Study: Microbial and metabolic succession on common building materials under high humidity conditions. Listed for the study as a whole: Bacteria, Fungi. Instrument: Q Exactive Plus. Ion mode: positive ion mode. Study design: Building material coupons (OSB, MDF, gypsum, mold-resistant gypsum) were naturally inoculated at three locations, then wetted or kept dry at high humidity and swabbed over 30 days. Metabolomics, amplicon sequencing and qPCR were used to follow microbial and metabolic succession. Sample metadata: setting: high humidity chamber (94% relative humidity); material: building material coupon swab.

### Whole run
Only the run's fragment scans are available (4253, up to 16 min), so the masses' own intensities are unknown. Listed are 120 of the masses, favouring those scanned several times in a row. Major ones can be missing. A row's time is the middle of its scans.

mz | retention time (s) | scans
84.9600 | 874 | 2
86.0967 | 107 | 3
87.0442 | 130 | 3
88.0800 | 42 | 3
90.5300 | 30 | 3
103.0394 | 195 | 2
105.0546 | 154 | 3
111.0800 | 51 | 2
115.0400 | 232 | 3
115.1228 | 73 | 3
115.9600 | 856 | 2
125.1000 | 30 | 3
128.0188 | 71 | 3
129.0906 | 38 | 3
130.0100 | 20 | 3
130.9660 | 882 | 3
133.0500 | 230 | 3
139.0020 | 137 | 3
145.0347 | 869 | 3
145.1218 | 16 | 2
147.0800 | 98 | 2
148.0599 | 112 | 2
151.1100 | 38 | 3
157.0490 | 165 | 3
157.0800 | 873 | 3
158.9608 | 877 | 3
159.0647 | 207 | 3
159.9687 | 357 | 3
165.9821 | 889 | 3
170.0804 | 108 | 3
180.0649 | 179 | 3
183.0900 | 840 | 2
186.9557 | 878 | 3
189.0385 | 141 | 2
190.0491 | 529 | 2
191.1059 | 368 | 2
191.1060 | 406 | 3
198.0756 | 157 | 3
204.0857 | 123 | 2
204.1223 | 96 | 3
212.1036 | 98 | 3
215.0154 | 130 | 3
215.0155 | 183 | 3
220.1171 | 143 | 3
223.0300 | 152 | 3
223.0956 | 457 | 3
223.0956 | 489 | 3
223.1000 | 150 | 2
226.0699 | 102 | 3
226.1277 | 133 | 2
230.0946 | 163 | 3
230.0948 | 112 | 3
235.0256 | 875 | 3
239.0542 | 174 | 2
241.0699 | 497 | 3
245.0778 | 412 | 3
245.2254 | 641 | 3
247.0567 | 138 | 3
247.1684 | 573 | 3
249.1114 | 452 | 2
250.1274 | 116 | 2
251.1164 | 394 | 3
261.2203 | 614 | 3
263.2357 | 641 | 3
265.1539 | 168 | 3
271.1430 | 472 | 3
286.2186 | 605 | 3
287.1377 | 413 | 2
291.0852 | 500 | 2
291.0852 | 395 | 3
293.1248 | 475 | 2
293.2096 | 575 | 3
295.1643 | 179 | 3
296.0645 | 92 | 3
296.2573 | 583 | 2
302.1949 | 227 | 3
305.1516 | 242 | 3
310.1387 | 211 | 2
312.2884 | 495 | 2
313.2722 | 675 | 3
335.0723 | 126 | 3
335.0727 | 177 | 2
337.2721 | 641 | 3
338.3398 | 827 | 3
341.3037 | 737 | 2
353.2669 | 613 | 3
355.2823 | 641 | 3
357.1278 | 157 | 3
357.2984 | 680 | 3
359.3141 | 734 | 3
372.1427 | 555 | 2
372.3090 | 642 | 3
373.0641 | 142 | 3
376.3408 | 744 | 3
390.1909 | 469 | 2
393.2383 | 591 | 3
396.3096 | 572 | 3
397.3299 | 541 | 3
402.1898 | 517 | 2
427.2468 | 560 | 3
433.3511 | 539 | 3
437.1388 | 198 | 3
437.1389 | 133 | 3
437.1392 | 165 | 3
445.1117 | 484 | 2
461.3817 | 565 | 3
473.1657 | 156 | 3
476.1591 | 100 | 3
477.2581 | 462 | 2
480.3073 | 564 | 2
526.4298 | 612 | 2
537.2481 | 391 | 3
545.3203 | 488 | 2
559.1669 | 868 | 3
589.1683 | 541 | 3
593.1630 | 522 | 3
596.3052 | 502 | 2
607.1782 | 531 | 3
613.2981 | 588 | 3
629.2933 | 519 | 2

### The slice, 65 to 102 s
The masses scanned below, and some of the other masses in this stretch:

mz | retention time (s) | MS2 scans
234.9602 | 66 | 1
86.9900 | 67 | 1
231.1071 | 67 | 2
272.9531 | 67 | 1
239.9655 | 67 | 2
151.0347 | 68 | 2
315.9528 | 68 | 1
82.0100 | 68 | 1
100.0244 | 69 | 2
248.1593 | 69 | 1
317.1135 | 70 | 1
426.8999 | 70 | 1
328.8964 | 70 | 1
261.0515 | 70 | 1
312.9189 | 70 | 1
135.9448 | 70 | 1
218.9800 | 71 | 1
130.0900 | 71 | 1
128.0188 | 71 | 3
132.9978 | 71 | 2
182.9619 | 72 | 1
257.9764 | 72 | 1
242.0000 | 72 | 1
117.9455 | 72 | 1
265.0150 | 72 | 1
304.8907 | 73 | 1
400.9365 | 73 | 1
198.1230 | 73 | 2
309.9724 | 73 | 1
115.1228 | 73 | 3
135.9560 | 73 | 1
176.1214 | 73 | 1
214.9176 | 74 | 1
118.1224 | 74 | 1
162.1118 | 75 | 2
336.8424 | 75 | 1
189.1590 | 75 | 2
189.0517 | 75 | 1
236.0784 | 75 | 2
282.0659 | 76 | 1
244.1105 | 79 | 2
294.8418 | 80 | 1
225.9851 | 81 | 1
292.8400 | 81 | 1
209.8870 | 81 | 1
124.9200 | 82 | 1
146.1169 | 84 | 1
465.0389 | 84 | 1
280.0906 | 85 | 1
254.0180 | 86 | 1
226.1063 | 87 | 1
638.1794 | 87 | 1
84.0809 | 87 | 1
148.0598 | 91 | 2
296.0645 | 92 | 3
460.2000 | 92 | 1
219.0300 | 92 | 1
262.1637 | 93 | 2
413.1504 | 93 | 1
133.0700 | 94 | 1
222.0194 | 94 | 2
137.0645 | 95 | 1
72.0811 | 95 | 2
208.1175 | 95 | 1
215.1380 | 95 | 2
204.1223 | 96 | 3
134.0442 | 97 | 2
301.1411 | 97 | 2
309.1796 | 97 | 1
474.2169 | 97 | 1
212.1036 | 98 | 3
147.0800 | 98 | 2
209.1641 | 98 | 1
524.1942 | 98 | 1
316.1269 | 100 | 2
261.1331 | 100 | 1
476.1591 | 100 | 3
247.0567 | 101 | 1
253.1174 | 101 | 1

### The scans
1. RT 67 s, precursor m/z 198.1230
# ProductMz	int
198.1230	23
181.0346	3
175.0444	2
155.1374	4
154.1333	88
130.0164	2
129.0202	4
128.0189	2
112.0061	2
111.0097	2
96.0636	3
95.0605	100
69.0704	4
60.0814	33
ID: [M+H]+ of C9H15N3O2, probably Hercynine, C[N+](C)(C)C(Cc1cnc[nH]1)C(=O)[O-]. (p = 0.75).
Structure candidates for C9H15N3O2 [M+H]+, most likely first:
  Hercynine, C[N+](C)(C)C(Cc1cnc[nH]1)C(=O)[O-]: 75%
  something else: 25%
Peak formulas, by exact mass:
  198.1230: C9H16N3O2+ (precursor)
  154.1333: C8H16N3+ loss of CO2
  95.0605: C5H7N2+
  60.0814: C3H10N+ protonated trimethylamine

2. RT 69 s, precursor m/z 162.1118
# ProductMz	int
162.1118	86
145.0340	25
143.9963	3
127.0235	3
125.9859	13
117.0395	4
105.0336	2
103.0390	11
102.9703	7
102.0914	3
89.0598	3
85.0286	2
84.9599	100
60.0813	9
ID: The ion is C7H16NO3+. Much of the strong signal is not assigned to this ion.

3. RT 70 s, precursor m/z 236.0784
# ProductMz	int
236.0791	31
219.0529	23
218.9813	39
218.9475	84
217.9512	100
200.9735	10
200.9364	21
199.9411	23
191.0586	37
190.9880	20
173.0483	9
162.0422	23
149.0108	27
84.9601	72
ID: Elutes with scan 1, and the two masses fit one molecule, C9H15N3O2, as [M+H]+ there and [M+K]+ here. Without that clue: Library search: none. No confident formula. Neutral losses: NH3 to 219.0529, CH3NO to 191.0586.

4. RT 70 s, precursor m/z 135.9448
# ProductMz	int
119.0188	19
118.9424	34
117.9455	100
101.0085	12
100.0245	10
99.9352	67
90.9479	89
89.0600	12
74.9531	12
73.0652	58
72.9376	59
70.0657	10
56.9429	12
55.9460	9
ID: Likely iron adduct ion: FeCH4O4+. (p = 0.97)

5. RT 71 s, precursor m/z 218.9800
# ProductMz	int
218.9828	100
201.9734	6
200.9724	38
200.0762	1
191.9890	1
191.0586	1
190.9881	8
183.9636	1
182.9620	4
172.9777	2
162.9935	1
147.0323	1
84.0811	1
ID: Tentative composition C7H4N2NaO3S+. (p = 0.83).
Peak formulas, by exact mass:
  218.9828: C7H4N2NaO3S+ (precursor)
  190.9881: C6H4N2NaO2S+ loss of CO

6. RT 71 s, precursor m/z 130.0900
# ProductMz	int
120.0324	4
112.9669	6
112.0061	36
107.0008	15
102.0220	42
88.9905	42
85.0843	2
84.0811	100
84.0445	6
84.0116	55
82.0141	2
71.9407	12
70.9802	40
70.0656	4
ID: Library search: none. No confident formula.

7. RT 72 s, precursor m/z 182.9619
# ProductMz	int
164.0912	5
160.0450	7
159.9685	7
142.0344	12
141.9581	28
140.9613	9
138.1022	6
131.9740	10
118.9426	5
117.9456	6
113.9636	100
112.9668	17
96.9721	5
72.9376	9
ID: Likely inorganic or metal-containing ion. (p = 0.80)

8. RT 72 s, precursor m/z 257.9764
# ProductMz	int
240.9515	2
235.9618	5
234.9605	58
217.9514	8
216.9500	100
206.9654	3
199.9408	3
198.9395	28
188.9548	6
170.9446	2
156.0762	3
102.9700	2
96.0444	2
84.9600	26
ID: Likely inorganic or metal-containing ion. (p = 0.80)

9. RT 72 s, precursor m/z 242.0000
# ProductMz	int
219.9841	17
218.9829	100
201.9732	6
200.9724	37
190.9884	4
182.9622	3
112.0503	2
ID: Likely inorganic or metal-containing ion. (p = 0.80)

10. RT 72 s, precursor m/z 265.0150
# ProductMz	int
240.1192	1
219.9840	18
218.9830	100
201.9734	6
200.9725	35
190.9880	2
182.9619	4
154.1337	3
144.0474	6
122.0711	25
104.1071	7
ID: Likely inorganic or metal-containing ion. (p = 0.80)

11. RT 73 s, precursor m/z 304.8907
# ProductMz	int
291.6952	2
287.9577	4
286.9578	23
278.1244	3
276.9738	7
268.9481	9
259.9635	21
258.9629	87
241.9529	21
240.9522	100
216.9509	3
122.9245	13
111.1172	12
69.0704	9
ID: Likely inorganic or metal-containing ion. (p = 0.80)

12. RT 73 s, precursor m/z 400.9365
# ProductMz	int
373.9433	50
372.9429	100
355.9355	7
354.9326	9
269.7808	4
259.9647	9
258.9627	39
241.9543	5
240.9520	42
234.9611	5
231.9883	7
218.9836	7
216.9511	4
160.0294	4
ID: Likely inorganic or metal-containing ion. (p = 0.80)

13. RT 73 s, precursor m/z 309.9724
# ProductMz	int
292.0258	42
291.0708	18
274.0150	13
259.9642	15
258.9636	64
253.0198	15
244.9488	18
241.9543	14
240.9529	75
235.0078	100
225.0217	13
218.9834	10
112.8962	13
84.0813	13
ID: Likely inorganic or metal-containing ion. A better scan would help confirm this. (p = 0.59)

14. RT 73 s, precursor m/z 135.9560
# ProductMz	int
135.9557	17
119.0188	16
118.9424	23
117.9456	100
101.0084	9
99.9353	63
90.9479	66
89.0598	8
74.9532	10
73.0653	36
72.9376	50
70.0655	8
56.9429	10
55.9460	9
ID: Likely inorganic or metal-containing ion. (p = 0.80)

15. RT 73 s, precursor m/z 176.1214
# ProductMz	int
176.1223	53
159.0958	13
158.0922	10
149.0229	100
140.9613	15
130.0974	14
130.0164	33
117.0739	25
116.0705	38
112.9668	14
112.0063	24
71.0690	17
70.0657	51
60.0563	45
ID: The ion is C6H15N4O2+. The selected precursor is its M+1 isotope peak.

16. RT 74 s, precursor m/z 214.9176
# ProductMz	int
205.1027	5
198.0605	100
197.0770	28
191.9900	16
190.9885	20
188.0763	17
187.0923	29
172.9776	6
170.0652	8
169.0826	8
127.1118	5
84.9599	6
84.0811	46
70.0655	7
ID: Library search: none. No confident formula.

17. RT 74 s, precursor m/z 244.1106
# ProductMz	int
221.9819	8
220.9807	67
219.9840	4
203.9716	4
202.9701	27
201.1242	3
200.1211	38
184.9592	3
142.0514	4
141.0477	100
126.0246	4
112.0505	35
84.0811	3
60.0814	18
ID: [M+H]+ of C10H17N3O2S; best candidate, uncertain: S-methyl-ergothioneine, CSc1ncc(CC(C(=O)[O-])[N+](C)(C)C)[nH]1. (p = 0.68).
Structure candidates for C10H17N3O2S [M+H]+, most likely first:
  S-methyl-ergothioneine, CSc1ncc(CC(C(=O)[O-])[N+](C)(C)C)[nH]1: 68%
  something else: 32%
Peak formulas, by exact mass:
  200.1211: C9H18N3S+ loss of CO2
  141.0477: C6H9N2S+
  112.0505: C4H6N3O+
  60.0814: C3H10N+

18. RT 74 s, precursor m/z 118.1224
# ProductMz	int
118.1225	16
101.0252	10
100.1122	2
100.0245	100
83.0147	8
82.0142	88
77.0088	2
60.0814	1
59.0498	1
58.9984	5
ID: The ion is C6H16NO+. Much of the strong signal is not assigned to this ion.

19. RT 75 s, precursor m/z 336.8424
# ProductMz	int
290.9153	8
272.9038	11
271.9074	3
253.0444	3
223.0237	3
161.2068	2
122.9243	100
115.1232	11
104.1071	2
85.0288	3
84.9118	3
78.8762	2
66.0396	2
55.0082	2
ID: Likely inorganic or metal-containing ion. (p = 0.80)

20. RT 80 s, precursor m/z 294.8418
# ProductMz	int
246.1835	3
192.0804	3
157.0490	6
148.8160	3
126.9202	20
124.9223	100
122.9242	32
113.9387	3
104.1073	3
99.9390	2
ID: Likely inorganic or metal-containing ion. (p = 0.80)

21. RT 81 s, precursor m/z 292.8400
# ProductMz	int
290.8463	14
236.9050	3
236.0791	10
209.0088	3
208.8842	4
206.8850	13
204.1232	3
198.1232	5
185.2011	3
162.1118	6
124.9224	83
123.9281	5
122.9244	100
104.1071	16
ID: Likely inorganic or metal-containing ion. (p = 0.80)

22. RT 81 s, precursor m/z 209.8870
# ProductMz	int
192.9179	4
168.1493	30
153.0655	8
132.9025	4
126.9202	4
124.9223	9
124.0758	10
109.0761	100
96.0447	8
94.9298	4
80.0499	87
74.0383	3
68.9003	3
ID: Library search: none. No confident formula.

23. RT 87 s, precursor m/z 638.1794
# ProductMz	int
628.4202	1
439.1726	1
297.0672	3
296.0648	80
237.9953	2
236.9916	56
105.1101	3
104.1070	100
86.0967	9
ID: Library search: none. Tentative formulas, best first: C23H38NNaO16P+ 0.50. If right, neutral C23H38NO16P, [M+Na]+. Under C23H38NNaO16P+: fragments: 296.0648 C11H16NNaO5P+, 236.9916 C8H7NaO5P+, 104.1070 C5H14NO+, 86.0967 C5H12N+.

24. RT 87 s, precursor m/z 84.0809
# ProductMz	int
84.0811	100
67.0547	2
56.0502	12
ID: Ion C5H10N+, likely [M+H]+ of C5H9N; structure open. (p = 0.74).
Structure candidates for C5H11NO [M+H-H2O]+, most likely first:
  Prolinol, OCC1CCCN1: 18%
  something else: 82%
Peak formulas, by exact mass:
  84.0811: C5H10N+ (precursor)
  67.0547: C5H7+ loss of NH3
  56.0502: C3H6N+ loss of C2H4

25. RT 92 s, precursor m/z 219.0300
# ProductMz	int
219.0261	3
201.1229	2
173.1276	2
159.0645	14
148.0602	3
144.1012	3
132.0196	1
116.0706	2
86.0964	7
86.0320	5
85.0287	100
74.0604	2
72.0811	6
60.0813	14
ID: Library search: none. No confident formula.

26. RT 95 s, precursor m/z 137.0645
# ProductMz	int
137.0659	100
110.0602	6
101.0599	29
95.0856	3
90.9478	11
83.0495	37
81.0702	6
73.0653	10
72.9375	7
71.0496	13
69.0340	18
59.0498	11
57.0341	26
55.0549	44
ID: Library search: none. No confident formula. Small ions: 73.0653 C4H9O+, 59.0498 C3H7O+.

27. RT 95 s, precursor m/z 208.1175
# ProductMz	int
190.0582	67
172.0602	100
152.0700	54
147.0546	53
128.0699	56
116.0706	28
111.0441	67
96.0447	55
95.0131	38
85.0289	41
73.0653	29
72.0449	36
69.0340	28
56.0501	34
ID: Tentative composition C8H18NO5+. (p = 0.86).
Structure candidates for C8H17NO5 [M+H]+, most likely first:
  Miglitol, OCCN1CC(O)C(O)C(O)C1CO: 22%
  3-amino-6-(hydroxymethyl)-4,5-dimethoxyoxan-2-ol, COC1C(CO)OC(O)C(N)C1OC: 7%
  2-(2-aminoethyl)-6-(hydroxymethyl)oxane-3,4,5-triol, NCCC1OC(CO)C(O)C(O)C1O: 4%
  O=C(O)C(CO)NCCCOCCO (in silico): 3%
  something else: 64%
Peak formulas, by exact mass:
  128.0699: C6H10NO2+
  116.0706: C5H10NO2+ loss of C3H8O3
  111.0441: C6H7O2+
  96.0447: C5H6NO+
  95.0131: C5H3O2+
  85.0289: C4H5O2+
  73.0653: C4H9O+
  72.0449: C3H6NO+
  69.0340: C4H5O+
  56.0501: C3H6N+

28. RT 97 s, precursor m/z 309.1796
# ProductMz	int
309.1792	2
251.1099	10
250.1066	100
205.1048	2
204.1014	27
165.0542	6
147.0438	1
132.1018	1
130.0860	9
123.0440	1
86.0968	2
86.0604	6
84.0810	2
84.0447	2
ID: Ion C16H25N2O4+, likely [M]+ of C16H25N2O4; structure open. (p = 0.72).
Structure candidates for C16H25N2O4 [M]+, most likely first:
  C[N+](C)(C)CCCC(=O)NC(Cc1ccc(O)cc1)C(=O)O (in silico): 12%
  C[N+](C)(C)CC(O)CC(=O)NC(Cc1ccccc1)C(=O)O (in silico): 10%
  something else: 78%
Peak formulas, by exact mass:
  309.1792: C16H25N2O4+ (precursor)
  250.1066: C13H16NO4+ loss of C3H9N
  204.1014: C12H14NO2+
  165.0542: C9H9O3+
  130.0860: C6H12NO2+
  86.0604: C4H8NO+

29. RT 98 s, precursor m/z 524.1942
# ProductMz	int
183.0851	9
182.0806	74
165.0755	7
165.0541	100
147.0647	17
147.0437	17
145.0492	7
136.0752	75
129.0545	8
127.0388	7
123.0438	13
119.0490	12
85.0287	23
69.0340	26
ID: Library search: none. Tentative formulas, best first: C21H34NO14+ 0.59. If right, neutral C21H30O14, [M+NH4]+. Under C21H34NO14+: fragment formulas: 182.0806 C9H12NO3+, 165.0755 C6H13O5+, 165.0541 C9H9O3+, 147.0647 C6H11O4+, 147.0437 C9H7O2+, 145.0492 C6H9O4+, 129.0545 C6H9O3+, 127.0388 C6H7O3+, 123.0438 C7H7O2+, 119.0490 C8H7O+, 85.0287 C4H5O2+, 69.0340 C4H5O+.

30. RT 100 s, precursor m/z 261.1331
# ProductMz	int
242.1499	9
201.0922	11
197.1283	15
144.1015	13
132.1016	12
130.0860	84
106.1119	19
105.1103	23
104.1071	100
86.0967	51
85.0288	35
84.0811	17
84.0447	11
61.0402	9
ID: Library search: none. Tentative formulas, best first: C13H17N4O2+ 0.29. Small ions: 132.1016 C6H14NO2+, 130.0860 C6H12NO2+, 104.1071 C5H14NO+, 86.0967 C5H12N+, 85.0288 C4H5O2+, 84.0811 C5H10N+, 84.0447 C4H6NO+. Possible markers: 104.1071 (choline), 84.0811 (lysine or pipecolate immonium).

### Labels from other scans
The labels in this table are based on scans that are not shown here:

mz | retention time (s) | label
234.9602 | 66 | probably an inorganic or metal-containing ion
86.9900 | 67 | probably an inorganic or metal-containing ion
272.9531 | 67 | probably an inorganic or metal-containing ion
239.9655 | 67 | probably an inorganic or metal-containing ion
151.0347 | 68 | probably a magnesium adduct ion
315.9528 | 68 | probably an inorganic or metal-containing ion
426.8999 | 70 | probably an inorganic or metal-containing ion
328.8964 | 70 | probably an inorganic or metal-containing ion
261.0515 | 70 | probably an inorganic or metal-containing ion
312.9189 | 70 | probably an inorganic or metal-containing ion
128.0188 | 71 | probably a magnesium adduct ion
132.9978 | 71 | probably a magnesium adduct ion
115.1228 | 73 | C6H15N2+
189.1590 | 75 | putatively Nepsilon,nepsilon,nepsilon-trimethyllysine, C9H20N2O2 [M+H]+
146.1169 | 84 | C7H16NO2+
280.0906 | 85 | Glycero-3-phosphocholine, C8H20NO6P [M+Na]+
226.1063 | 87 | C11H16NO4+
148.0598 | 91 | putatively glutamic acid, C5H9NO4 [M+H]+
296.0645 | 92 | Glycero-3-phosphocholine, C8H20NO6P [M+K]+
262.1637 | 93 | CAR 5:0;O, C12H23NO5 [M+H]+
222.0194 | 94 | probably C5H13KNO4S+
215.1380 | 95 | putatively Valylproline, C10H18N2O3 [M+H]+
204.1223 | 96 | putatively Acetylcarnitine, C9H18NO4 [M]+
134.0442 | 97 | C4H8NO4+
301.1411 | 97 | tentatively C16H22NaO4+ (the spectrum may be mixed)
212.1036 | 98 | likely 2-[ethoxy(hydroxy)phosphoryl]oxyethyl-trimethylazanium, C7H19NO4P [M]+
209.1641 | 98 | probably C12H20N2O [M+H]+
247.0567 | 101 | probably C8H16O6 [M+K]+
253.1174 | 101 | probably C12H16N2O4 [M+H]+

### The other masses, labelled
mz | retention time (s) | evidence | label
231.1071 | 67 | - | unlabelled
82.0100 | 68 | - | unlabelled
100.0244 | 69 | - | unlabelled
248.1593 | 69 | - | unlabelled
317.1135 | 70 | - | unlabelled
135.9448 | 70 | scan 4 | probably an iron adduct ion
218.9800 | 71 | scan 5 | tentatively C7H4N2NaO3S+
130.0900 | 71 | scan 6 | unlabelled
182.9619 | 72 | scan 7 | probably an inorganic or metal-containing ion
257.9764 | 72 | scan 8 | probably an inorganic or metal-containing ion
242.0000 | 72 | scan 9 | probably an inorganic or metal-containing ion
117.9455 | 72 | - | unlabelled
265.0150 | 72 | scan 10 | probably an inorganic or metal-containing ion
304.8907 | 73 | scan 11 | probably an inorganic or metal-containing ion
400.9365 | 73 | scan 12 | probably an inorganic or metal-containing ion
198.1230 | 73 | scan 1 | likely Hercynine, C9H15N3O2 [M+H]+
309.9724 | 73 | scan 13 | probably an inorganic or metal-containing ion
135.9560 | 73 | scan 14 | probably an inorganic or metal-containing ion
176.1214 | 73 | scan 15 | perhaps an isotope peak of C6H15N4O2+
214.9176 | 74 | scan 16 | unlabelled
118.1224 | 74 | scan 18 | probably C6H16NO+ (the spectrum may be mixed)
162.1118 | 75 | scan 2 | probably C7H16NO3+ (the spectrum may be mixed)
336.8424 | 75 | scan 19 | probably an inorganic or metal-containing ion
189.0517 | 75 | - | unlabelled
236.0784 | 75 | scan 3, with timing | probably [M+K]+ of the molecule that gives 198.1230 (likely Hercynine)
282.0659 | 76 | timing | probably [M+K]+ of the molecule that gives 244.1105 (tentatively S-methyl-ergothioneine)
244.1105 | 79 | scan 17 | tentatively S-methyl-ergothioneine, C10H17N3O2S [M+H]+
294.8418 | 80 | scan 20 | probably an inorganic or metal-containing ion
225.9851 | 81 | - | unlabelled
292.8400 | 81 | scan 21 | probably an inorganic or metal-containing ion
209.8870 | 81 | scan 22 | unlabelled
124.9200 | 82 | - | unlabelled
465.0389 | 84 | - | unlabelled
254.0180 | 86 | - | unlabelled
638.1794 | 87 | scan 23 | unlabelled
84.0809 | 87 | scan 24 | probably C5H9N [M+H]+
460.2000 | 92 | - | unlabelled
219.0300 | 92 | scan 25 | unlabelled
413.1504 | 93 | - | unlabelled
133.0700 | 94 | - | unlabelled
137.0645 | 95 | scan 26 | unlabelled
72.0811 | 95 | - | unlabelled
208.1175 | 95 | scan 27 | tentatively C8H18NO5+
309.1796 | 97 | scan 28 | probably C16H25N2O4 [M]+
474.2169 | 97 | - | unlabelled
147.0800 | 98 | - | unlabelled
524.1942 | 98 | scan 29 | unlabelled
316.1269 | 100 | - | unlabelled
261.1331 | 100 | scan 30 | unlabelled
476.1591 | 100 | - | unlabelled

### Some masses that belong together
- At 73 s, 2 masses probably come from one molecule, likely Hercynine (C9H15N3O2): 198.1230 [M+H]+ and 236.0784 [M+K]+.
- At 79 s, 2 masses probably come from one molecule, tentatively S-methyl-ergothioneine (C10H17N3O2S): 244.1105 [M+H]+ and 282.0659 [M+K]+.